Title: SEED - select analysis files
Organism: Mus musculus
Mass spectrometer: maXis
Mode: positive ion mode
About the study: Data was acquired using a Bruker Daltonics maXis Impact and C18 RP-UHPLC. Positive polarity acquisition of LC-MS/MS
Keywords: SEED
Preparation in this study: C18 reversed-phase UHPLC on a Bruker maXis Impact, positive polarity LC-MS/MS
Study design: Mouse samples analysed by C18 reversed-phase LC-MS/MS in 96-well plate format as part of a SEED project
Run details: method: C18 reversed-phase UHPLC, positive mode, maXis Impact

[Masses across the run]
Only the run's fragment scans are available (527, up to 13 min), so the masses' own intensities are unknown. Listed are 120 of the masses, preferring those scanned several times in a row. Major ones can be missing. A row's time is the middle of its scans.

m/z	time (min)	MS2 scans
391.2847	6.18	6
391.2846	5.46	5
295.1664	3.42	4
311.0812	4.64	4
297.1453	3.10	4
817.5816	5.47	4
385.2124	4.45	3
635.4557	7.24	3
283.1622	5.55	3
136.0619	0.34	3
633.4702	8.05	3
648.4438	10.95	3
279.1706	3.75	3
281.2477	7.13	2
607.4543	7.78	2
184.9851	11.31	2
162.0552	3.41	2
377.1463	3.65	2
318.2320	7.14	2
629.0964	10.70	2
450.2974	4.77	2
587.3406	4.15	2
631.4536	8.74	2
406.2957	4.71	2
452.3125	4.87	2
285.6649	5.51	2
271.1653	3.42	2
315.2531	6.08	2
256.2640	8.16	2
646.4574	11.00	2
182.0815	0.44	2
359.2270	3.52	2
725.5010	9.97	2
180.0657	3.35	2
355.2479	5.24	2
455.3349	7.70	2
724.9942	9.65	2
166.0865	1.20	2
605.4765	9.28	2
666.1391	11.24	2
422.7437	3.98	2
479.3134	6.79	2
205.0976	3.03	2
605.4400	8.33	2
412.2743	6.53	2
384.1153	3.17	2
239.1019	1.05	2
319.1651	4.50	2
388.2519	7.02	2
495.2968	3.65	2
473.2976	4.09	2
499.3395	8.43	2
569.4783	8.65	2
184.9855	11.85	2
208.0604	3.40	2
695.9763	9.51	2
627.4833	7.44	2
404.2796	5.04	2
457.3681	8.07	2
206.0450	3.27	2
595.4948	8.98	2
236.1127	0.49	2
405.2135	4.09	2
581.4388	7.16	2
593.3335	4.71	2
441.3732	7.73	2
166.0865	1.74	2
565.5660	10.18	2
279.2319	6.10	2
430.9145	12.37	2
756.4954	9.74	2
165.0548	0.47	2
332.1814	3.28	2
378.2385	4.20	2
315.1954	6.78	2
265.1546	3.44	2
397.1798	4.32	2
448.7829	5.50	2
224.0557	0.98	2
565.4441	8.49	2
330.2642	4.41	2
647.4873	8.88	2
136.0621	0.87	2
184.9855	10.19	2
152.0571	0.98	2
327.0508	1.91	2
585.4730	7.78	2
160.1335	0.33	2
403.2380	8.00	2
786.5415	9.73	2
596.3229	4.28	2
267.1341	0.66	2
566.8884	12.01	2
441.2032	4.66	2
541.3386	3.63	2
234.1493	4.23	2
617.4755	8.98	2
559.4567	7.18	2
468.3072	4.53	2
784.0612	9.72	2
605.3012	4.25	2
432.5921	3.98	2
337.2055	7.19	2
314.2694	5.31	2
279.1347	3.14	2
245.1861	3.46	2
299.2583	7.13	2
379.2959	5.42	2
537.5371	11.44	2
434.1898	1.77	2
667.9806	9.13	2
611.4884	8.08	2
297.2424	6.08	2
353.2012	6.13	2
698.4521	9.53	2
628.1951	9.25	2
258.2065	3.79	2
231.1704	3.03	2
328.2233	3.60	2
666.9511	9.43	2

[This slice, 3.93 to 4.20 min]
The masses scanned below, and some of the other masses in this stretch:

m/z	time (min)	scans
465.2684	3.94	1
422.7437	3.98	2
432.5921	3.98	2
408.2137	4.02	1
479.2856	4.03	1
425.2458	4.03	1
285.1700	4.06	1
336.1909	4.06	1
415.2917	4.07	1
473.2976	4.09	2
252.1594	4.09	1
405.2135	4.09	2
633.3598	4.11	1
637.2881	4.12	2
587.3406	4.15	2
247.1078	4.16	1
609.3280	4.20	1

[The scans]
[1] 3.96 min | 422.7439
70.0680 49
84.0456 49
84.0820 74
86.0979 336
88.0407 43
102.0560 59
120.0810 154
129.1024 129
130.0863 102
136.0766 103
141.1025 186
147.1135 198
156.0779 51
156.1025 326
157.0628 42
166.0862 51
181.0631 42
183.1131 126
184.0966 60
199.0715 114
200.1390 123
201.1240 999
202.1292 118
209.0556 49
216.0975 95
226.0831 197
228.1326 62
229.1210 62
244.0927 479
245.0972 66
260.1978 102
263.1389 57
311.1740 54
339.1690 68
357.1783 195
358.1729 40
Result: Small ions: 156.1025 C8H14NO2+, 147.1135 C6H15N2O2+, 141.1025 C7H13N2O+, 136.0766 C8H10NO+, 130.0863 C6H12NO2+, 129.1024 C6H13N2O+, 120.0810 C8H10N+.

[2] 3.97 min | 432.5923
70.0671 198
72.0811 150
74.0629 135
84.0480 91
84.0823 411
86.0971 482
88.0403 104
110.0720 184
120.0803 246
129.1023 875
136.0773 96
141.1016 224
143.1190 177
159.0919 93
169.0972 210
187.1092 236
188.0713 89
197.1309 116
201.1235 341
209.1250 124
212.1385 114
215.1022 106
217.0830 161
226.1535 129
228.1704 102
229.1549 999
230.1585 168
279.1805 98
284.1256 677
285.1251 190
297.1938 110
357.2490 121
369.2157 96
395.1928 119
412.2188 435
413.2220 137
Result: Small ions: 159.0919 C10H11N2+, 129.1023 C6H13N2O+, 86.0971 C5H12N+, 72.0811 C4H10N+.

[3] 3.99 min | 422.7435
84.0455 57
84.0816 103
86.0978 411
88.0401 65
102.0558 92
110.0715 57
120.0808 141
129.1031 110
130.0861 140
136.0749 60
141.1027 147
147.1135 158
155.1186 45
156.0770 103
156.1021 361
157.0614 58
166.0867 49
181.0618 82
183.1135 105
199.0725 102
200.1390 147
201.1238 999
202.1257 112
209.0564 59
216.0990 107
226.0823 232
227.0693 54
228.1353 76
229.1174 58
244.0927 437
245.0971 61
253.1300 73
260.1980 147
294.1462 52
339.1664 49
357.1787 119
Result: Small ions: 157.0614 C6H9N2O3+, 156.1021 C8H14NO2+, 156.0770 C6H10N3O2+, 147.1135 C6H15N2O2+, 141.1027 C7H13N2O+, 129.1031 C6H13N2O+, 120.0808 C8H10N+, 110.0715 C5H8N3+, 102.0558 C4H8NO2+, 88.0401 C3H6NO2+, 84.0816 C5H10N+.

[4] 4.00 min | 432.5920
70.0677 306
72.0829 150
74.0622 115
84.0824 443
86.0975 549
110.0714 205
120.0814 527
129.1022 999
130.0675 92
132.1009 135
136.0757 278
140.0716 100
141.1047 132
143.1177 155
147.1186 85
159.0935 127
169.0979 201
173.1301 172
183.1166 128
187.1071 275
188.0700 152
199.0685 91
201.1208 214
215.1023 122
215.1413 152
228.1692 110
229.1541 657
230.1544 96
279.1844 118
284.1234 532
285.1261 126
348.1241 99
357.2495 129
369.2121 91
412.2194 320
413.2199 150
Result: Small ions: 169.0979 C8H13N2O2+, 140.0716 C7H10NO2+, 120.0814 C8H10N+, 110.0714 C5H8N3+.

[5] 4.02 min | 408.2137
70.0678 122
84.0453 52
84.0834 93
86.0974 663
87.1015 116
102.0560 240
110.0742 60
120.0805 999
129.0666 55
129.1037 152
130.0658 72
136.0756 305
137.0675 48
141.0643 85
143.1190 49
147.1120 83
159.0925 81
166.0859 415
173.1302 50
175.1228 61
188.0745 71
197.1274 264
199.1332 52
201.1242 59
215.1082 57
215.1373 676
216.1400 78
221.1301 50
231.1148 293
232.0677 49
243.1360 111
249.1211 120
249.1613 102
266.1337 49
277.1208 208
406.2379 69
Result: C20H30N3O6+; most likely C20H29N3O6 as [M+H]+. No structure assigned. A better scan would help confirm this. (p = 0.91).
Possible structures for C20H29N3O6 [M+H]+ (probability):
Ile-Glu-Phe, CCC(C)C(N)C(=O)NC(CCC(=O)O)C(=O)NC(Cc1ccccc1)C(=O)O (16%)
Leu-Glu-Phe, CC(C)CC(N)C(=O)NC(CCC(=O)O)C(=O)NC(Cc1ccccc1)C(=O)O (11%)
none of these (73%)
Assigned peaks:
84.0453 C4H6NO+
86.0974 C5H12N+
102.0560 C4H8NO2+
120.0805 C8H10N+
129.0666 C5H9N2O2+
130.0658 C9H8N+
136.0756 C8H10NO+
143.1190 C7H15N2O+
159.0925 C10H11N2+
166.0859 C9H12NO2+
175.1228 C11H15N2+
201.1242 C9H17N2O3+
215.1082 C14H15O2+
249.1613 C14H21N2O2+
277.1208 C17H15N3O+•

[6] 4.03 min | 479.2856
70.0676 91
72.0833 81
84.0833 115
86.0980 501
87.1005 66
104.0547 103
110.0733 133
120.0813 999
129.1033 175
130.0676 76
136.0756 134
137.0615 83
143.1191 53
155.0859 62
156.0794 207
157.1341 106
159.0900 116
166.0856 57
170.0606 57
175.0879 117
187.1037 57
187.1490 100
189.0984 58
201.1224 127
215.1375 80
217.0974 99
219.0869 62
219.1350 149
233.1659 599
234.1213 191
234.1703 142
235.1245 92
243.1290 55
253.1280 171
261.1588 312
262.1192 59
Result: Tentative composition C24H39N4O6+. (p = 0.66).
Assigned peaks:
120.0813 C8H10N+
129.1033 C6H13N2O+
136.0756 C8H10NO+
143.1191 C7H15N2O+
155.0859 C12H11+
157.1341 C8H17N2O+
170.0606 C11H8NO+
175.0879 C10H11N2O+
187.1490 C14H19+
189.0984 C6H13N4O3+
217.0974 C12H13N2O2+
219.0869 C9H15O6+
219.1350 C9H19N2O4+
233.1659 C14H21N2O+
262.1192 C13H16N3O3+

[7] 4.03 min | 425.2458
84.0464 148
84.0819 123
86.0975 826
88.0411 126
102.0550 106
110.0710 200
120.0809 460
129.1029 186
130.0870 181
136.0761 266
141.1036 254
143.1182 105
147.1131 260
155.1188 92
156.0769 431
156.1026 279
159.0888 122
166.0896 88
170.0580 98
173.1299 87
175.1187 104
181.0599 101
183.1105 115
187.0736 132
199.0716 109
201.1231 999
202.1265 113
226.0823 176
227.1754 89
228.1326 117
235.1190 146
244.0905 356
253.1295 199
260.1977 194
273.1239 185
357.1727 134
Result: Small ions: 156.1026 C8H14NO2+, 156.0769 C6H10N3O2+, 155.1188 C8H15N2O+, 147.1131 C6H15N2O2+, 143.1182 C7H15N2O+, 136.0761 C8H10NO+, 130.0870 C6H12NO2+, 129.1029 C6H13N2O+, 120.0809 C8H10N+, 110.0710 C5H8N3+, 102.0550 C4H8NO2+.

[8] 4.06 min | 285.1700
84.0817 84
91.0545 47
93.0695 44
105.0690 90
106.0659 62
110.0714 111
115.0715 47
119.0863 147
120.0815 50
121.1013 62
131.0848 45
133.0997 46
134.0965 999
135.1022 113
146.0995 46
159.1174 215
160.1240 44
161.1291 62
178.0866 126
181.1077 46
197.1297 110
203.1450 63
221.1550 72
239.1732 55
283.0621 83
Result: Ion formula C15H25O5+; adduct and structure open. A better scan would help confirm this. Much of the strong signal is not assigned to this ion.

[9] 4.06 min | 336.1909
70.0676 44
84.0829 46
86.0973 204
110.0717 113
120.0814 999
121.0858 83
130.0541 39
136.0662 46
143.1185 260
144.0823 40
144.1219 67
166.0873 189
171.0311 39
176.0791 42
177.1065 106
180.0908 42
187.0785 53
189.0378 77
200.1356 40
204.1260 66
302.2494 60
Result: Tentatively Gly-Leu-Phe, CC(C)CC(NC(=O)CN)C(=O)NC(Cc1ccccc1)C(=O)O or a related isomer (C17H25N3O4, [M+H]+). (p = 0.51).
Possible structures for C17H25N3O4 [M+H]+ (probability):
Gly-Leu-Phe, CC(C)CC(NC(=O)CN)C(=O)NC(Cc1ccccc1)C(=O)O (29%)
Gly-Phe-Leu, CC(C)CC(NC(=O)C(Cc1ccccc1)NC(=O)CN)C(=O)O (5%)
Gly-Phe-Ile, CCC(C)C(NC(=O)C(Cc1ccccc1)NC(=O)CN)C(=O)O (5%)
Gly-Ile-Phe, CCC(C)C(NC(=O)CN)C(=O)NC(Cc1ccccc1)C(=O)O (5%)
none of these (56%)
Assigned peaks:
86.0973 C5H12N+
110.0717 C5H8N3+
120.0814 C8H10N+
143.1185 C7H15N2O+
166.0873 C9H12NO2+

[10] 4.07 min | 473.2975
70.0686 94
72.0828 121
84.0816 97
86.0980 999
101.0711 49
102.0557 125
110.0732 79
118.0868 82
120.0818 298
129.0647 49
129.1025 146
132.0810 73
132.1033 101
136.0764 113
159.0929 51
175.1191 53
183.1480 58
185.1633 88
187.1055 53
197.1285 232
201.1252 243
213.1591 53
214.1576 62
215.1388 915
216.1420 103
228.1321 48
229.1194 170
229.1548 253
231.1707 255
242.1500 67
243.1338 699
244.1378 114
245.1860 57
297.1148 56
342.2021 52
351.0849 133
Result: C22H41N4O7+; most likely C22H40N4O7 as [M+H]+. No structure assigned. (p = 0.98).
Assigned peaks:
84.0816 C5H10N+
101.0711 C4H9N2O+
102.0557 C4H8NO2+
118.0868 C5H12NO2+
120.0818 C8H10N+
129.1025 C6H13N2O+
132.0810 C9H10N+
136.0764 C8H10NO+
159.0929 C10H11N2+
175.1191 C6H15N4O2+
197.1285 C10H17N2O2+
215.1388 C10H19N2O3+
229.1194 C10H17N2O4+
229.1548 C11H21N2O3+
231.1707 C11H23N2O3+
242.1500 C11H20N3O3+
243.1338 C11H19N2O4+
245.1860 C12H25N2O3+
342.2021 C16H28N3O5+

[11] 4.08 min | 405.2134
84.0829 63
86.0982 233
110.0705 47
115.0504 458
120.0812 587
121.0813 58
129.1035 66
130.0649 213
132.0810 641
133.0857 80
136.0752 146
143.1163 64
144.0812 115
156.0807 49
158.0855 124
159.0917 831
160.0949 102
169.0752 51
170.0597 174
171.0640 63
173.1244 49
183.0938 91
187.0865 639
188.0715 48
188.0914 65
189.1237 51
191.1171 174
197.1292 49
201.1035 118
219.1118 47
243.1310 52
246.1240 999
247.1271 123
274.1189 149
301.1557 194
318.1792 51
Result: Tentatively CCC(C)C(NC(=O)C(Cc1c[nH]c2ccccc12)NC(=O)C(N)CO)C(=O)O or a related isomer (C20H28N4O5, [M+H]+). (p = 0.52). Class: Carboxylic acids and derivatives.
Possible structures for C20H28N4O5 [M+H]+ (probability):
CCC(C)C(NC(=O)C(Cc1c[nH]c2ccccc12)NC(=O)C(N)CO)C(=O)O (18%)
CC(C)CC(NC(=O)C(Cc1c[nH]c2ccccc12)NC(=O)C(N)CO)C(=O)O (10%)
none of these (72%)
Assigned peaks:
115.0504 C4H7N2O2+
120.0812 C8H10N+
129.1035 C6H13N2O+
130.0649 C9H8N+
132.0810 C9H10N+
136.0752 C8H10NO+
144.0812 C10H10N+
156.0807 C11H10N+
159.0917 C10H11N2+
170.0597 C11H8NO+
187.0865 C11H11N2O+
188.0715 C11H10NO2+
189.1237 C8H17N2O3+
197.1292 C10H17N2O2+
201.1035 C12H13N2O+
246.1240 C13H16N3O2+
274.1189 C14H16N3O3+
301.1557 C17H21N2O3+

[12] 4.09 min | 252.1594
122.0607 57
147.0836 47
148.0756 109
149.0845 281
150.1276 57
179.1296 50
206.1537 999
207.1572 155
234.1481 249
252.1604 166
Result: C14H22NO3+; most likely C14H21NO3 as [M+H]+. No structure assigned. (p = 0.98).
Assigned peaks:
122.0607 C7H8NO+
148.0756 C9H10NO+
149.0845 C9H11NO+•
150.1276 C10H16N+
206.1537 C13H20NO+ loss of CH2O2
252.1604 precursor

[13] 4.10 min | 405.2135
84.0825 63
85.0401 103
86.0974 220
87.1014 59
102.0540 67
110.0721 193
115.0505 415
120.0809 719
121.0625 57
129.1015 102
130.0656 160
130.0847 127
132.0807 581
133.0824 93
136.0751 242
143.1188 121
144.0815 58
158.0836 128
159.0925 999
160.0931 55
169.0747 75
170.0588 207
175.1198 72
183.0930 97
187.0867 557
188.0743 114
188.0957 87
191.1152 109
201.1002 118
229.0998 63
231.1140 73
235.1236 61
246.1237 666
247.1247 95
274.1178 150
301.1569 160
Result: Tentatively CCC(C)C(NC(=O)C(Cc1c[nH]c2ccccc12)NC(=O)C(N)CO)C(=O)O or a related isomer (C20H28N4O5, [M+H]+). (p = 0.52). Class: Carboxylic acids and derivatives.
Possible structures for C20H28N4O5 [M+H]+ (probability):
CCC(C)C(NC(=O)C(Cc1c[nH]c2ccccc12)NC(=O)C(N)CO)C(=O)O (18%)
CC(C)CC(NC(=O)C(Cc1c[nH]c2ccccc12)NC(=O)C(N)CO)C(=O)O (10%)
none of these (72%)
Assigned peaks:
85.0401 C3H5N2O+
86.0974 C5H12N+
110.0721 C5H8N3+
115.0505 C4H7N2O2+
120.0809 C8H10N+
130.0656 C9H8N+
132.0807 C9H10N+
136.0751 C8H10NO+
143.1188 C7H15N2O+
144.0815 C10H10N+
158.0836 C10H10N2+•
159.0925 C10H11N2+
175.1198 C6H15N4O2+
183.0930 C12H11N2+
187.0867 C11H11N2O+
191.1152 C6H15N4O3+
231.1140 C13H15N2O2+
246.1237 C13H16N3O2+

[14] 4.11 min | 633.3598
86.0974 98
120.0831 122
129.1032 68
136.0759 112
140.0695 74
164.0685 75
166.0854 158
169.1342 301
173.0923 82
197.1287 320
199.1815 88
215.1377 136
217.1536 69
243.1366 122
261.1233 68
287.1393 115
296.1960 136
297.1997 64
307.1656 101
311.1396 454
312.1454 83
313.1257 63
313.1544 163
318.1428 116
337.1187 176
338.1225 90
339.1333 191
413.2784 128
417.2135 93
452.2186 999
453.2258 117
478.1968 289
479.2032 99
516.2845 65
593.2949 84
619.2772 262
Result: Tentative composition C31H49N6O8+. (p = 0.59).
Possible structures for C31H48N6O8 [M+H]+ (probability):
CC(C)C(NC(=O)C(NC(=O)C(NC(=O)C1CCCN1C(=O)C(Cc1ccc(O)cc1)NC(=O)CN)C(C)C)C(C)C)C(=O)O (in silico) (21%)
none of these (79%)
Assigned peaks:
86.0974 C5H12N+
129.1032 C6H13N2O+
136.0759 C8H10NO+
166.0854 C7H10N4O+•
169.1342 C9H17N2O+
173.0923 C7H13N2O3+
197.1287 C10H17N2O2+
199.1815 C11H23N2O+
243.1366 C12H15N6+
261.1233 C14H17N2O3+
287.1393 C16H19N2O3+
307.1656 C16H23N2O4+
311.1396 C18H19N2O3+
313.1257 C11H17N6O5+
337.1187 C19H17N2O4+
417.2135 C21H29N4O5+
452.2186 C27H32O6+•
453.2258 C22H33N2O8+

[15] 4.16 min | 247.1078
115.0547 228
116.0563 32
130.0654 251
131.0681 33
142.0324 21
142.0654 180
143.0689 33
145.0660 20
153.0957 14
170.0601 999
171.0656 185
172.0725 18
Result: Ion formula C13H15N2O3+; adduct and structure open. (p = 0.98).
Assigned peaks:
115.0547 C9H7+
130.0654 C9H8N+
142.0654 C10H8N+
170.0601 C11H8NO+ loss of C2H7NO2

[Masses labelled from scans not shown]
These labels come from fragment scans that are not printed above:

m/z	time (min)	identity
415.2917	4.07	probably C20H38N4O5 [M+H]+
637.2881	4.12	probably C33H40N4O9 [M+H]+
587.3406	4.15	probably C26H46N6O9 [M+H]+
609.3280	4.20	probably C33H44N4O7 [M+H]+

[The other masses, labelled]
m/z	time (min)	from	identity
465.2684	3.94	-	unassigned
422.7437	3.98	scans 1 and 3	unassigned
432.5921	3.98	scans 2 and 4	unassigned
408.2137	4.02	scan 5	probably C20H29N3O6 [M+H]+
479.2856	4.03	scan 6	tentatively C24H39N4O6+
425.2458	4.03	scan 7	unassigned
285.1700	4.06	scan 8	probably C15H25O5+ (the spectrum may be mixed)
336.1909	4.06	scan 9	tentatively Gly-Leu-Phe or an isomer, C17H25N3O4 [M+H]+
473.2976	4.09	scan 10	probably C22H40N4O7 [M+H]+
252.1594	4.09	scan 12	probably C14H21NO3 [M+H]+
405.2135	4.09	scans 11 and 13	tentatively CCC(C)C(NC(=O)C(Cc1c[nH]c2ccccc12)NC(=O)C(N)CO)C(=O)O or an isomer, C20H28N4O5 [M+H]+
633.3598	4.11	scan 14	tentatively C31H49N6O8+
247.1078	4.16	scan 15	C13H15N2O3+